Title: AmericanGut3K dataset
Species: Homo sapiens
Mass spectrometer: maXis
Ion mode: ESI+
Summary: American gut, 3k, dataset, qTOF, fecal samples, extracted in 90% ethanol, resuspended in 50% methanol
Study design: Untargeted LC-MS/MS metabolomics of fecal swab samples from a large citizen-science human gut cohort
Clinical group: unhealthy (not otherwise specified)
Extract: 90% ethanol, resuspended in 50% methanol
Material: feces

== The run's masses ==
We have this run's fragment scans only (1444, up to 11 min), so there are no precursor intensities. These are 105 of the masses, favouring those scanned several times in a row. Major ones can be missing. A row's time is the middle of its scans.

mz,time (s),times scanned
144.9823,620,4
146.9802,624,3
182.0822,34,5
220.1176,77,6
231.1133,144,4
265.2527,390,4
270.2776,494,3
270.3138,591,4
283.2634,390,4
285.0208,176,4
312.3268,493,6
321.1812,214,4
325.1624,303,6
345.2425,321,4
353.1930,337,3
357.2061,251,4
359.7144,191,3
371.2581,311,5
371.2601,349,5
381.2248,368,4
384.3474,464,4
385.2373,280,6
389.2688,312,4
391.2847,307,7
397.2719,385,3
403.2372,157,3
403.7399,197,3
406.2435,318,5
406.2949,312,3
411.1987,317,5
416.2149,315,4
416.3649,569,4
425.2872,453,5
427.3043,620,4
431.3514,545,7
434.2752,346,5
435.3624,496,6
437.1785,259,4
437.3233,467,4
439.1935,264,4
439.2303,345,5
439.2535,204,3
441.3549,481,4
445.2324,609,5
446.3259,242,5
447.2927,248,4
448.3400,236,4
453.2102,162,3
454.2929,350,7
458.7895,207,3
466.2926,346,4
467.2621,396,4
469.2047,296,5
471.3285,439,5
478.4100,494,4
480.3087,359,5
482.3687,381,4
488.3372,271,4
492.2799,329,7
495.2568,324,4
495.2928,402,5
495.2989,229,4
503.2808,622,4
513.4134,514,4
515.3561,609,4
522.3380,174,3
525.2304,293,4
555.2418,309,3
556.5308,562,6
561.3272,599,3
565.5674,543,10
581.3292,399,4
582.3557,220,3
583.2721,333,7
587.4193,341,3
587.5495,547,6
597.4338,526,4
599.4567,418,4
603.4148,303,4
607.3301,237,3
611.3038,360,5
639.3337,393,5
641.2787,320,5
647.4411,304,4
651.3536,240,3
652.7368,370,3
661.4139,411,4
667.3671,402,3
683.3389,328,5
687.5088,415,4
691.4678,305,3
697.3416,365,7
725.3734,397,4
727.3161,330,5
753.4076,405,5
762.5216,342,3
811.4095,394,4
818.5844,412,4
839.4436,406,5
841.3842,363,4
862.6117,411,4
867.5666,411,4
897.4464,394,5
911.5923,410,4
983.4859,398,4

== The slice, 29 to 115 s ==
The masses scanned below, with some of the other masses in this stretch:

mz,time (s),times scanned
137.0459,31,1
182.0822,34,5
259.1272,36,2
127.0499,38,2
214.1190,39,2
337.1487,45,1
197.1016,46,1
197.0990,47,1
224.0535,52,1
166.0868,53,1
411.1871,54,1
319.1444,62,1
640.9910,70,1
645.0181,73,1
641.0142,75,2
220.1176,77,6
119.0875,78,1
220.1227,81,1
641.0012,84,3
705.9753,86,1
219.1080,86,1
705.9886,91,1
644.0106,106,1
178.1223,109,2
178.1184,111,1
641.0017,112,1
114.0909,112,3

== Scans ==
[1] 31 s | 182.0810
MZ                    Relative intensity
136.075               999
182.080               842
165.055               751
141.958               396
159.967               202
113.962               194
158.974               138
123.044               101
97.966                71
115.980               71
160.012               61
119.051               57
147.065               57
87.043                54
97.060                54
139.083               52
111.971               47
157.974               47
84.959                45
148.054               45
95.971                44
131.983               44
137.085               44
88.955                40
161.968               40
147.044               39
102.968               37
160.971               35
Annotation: Likely Tyrosine, NC(Cc1ccc(O)cc1)C(=O)O (C9H11NO3, [M+H]+). Likely class: Carboxylic acids and derivatives. A better scan would help confirm this.
Chance of each structure for C9H11NO3 [M+H]+:
0.77 Tyrosine, NC(Cc1ccc(O)cc1)C(=O)O
0.23 not listed
Assigned peaks:
182.080: C9H12NO3+ precursor
165.055: C9H9O3+ (NH3 lost)
136.075: C8H10NO+ tyrosine immonium
123.044: C7H7O2+ (C2H5NO lost)

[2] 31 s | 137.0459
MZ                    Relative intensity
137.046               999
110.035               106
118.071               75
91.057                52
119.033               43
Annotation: [M+H]+ of C5H4N4O; best candidate, uncertain: Allopurinol, Oc1ncnc2n[nH]cc12.

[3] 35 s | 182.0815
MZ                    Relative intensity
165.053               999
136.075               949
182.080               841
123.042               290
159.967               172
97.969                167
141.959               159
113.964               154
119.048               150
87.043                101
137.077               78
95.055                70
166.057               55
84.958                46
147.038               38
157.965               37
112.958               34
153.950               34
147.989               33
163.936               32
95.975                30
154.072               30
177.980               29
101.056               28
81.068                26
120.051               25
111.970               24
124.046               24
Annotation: Best structure, with high confidence: Tyrosine, NC(Cc1ccc(O)cc1)C(=O)O (C9H11NO3, [M+H]+). Likely class: Carboxylic acids and derivatives. A better scan would help confirm this.
Chance of each structure for C9H11NO3 [M+H]+:
0.91 Tyrosine, NC(Cc1ccc(O)cc1)C(=O)O
0.09 not listed
Assigned peaks:
182.080: C9H12NO3+ precursor
165.053: C9H9O3+ (NH3 lost)
136.075: C8H10NO+ tyrosine immonium
87.043: C4H7O2+ (C5H5NO lost)

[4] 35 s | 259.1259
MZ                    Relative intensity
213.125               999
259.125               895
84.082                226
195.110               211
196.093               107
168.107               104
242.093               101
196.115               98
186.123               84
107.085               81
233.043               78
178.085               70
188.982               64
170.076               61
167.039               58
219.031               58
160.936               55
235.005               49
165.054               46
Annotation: Mass differences fit CH2O2 + H2O to 195.110. Fragments with one fitting formula: 107.085 C8H11+.

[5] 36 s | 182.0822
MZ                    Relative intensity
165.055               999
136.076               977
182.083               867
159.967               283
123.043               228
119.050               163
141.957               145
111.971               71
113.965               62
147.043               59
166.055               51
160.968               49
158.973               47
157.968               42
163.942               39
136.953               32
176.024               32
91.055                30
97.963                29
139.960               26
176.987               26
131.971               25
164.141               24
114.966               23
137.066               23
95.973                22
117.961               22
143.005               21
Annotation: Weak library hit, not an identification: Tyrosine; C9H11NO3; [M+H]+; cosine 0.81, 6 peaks. Candidate ion formulas, none certain: C9H12NO3+, score 0.78. Top candidate: [M+H]+ of C9H11NO3. Assuming C9H12NO3+: assigned ions: 165.055 C9H9O3+, 147.043 C9H7O2+, 136.076 C8H10NO+, 123.043 C7H7O2+, 119.050 C8H7O+. Mass differences fit NH3 to 165.055, CH2O2 to 136.076.

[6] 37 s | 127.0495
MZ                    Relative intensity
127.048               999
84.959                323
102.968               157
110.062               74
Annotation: Ion formula probably C5H7N2O2+. A better scan would help confirm this.

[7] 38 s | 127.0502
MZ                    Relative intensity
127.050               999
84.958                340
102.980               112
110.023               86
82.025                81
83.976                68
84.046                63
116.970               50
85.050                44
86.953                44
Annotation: Likely formula C5H6N2O2 ([M+H]+, ion C5H7N2O2+).

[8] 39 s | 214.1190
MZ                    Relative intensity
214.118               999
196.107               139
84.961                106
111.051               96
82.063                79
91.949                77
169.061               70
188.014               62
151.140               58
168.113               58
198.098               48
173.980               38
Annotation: Ion formula probably C9H16N3O3+.

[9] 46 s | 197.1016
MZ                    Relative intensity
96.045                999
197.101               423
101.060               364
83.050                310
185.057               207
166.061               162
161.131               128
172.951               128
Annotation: No confident match or formula.

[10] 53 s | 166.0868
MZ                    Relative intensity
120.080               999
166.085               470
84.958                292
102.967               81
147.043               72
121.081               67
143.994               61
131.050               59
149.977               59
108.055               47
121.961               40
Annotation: Likely Phenylalanine, NC(Cc1ccccc1)C(=O)O (C9H11NO2, [M+H]+).
Chance of each structure for C9H11NO2 [M+H]+:
0.81 Phenylalanine, NC(Cc1ccccc1)C(=O)O
0.19 not listed
Assigned peaks:
166.085: C9H12NO2+ precursor
131.050: C9H7O+ (H2O + NH3 lost)
120.080: C8H10N+ phenylalanine immonium

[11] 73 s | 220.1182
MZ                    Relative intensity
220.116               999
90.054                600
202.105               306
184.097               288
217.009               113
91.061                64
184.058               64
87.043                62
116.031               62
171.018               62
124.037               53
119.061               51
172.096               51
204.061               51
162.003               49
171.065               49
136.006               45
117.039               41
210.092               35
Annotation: Likely pantothenic acid, CC(C)(CO)C(O)C(=O)NCCC(=O)O (C9H17NO5, [M+H]+). Likely class: Organooxygen compounds. A better scan would help confirm this.
Chance of each structure for C9H17NO5 [M+H]+:
0.86 pantothenic acid, CC(C)(CO)C(O)C(=O)NCCC(=O)O
0.14 not listed
Assigned peaks:
220.116: C9H18NO5+ precursor
184.097: C9H14NO3+ (2 H2O lost)
172.096: C8H14NO3+ (CH4O2 lost)
171.065: C8H11O4+
90.054: C3H8NO2+ (C6H10O3 lost)
87.043: C4H7O2+ (C5H11NO3 lost)

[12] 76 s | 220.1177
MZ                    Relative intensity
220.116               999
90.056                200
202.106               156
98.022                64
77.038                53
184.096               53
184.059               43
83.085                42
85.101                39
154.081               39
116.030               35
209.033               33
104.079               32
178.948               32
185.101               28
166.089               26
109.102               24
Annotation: Likely formula C9H17NO5 ([M+H]+, ion C9H18NO5+).
Chance of each structure for C9H17NO5 [M+H]+:
0.43 pantothenic acid, CC(C)(CO)C(O)C(=O)NCCC(=O)O
0.57 not listed
Assigned peaks:
220.116: C9H18NO5+ precursor
202.106: C9H16NO4+ (H2O lost)
184.096: C9H14NO3+ (2 H2O lost)
109.102: C8H13+ (CH5NO5 lost)
90.056: C3H8NO2+ (C6H10O3 lost)
85.101: C6H13+ (C3H5NO5 lost)
83.085: C6H11+ (C3H7NO5 lost)
77.038: C6H5+

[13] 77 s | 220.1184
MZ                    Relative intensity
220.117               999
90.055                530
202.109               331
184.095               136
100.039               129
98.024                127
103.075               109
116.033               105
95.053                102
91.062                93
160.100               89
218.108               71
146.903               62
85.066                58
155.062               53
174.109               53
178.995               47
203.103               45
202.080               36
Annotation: Likely pantothenic acid, CC(C)(CO)C(O)C(=O)NCCC(=O)O (C9H17NO5, [M+H]+). Likely class: Organooxygen compounds. A better scan would help confirm this.
Chance of each structure for C9H17NO5 [M+H]+:
0.87 pantothenic acid, CC(C)(CO)C(O)C(=O)NCCC(=O)O
0.13 not listed
Assigned peaks:
220.117: C9H18NO5+ precursor
116.033: C4H6NO3+ (C5H12O2 lost)
103.075: C5H11O2+ (C4H7NO3 lost)
100.039: C4H6NO2+ (C5H12O3 lost)
98.024: C4H4NO2+
90.055: C3H8NO2+ (C6H10O3 lost)

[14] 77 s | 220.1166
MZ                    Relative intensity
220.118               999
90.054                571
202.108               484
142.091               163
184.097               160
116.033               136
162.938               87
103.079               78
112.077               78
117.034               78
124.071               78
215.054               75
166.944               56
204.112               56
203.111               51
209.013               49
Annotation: Composition C9H18NO5+; not identified further. A better scan would help confirm this.

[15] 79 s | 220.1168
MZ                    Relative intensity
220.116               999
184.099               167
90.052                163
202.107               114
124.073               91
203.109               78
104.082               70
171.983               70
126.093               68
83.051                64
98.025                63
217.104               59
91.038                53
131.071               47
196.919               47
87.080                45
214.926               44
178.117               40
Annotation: Ion formula probably C9H18NO5+.

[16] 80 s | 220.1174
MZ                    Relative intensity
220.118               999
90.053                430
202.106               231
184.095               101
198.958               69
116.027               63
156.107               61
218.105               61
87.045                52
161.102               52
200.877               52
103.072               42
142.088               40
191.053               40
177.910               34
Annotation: Composition C9H18NO5+; not identified further. A better scan would help confirm this.

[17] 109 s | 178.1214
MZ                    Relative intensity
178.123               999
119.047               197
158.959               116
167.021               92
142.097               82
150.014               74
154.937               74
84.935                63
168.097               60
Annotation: Composition C11H16NO+; not identified further. A better scan would help confirm this.

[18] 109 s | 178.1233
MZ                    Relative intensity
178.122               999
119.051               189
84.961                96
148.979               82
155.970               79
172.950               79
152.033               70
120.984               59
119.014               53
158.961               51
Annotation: Ion formula probably C11H16NO+. A better scan would help confirm this.

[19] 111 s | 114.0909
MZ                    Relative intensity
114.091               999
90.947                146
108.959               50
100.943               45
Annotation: Likely inorganic or metal-containing ion.

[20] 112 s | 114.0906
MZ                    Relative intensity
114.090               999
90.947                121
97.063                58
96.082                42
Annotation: Ion formula probably C6H12NO+. A better scan would help confirm this.

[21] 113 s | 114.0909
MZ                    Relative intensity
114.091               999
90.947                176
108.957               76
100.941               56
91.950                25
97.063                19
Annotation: Likely inorganic or metal-containing ion.

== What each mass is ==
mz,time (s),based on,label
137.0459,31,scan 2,"tentatively Allopurinol, C5H4N4O [M+H]+"
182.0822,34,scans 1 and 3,"likely Tyrosine, C9H11NO3 [M+H]+"
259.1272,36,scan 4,no label
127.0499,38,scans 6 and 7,probably C5H6N2O2 [M+H]+
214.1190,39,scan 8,tentatively C9H16N3O3+
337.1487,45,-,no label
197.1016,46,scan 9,no label
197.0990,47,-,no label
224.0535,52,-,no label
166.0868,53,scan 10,"likely Phenylalanine, C9H11NO2 [M+H]+"
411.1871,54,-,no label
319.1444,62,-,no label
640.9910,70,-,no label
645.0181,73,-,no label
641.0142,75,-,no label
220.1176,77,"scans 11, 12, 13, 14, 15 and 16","likely pantothenic acid, C9H17NO5 [M+H]+"
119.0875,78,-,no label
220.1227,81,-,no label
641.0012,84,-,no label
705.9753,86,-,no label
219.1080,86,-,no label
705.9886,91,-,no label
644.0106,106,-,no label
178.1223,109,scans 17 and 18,probably C11H16NO+
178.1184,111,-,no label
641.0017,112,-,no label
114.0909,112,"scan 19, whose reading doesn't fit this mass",no label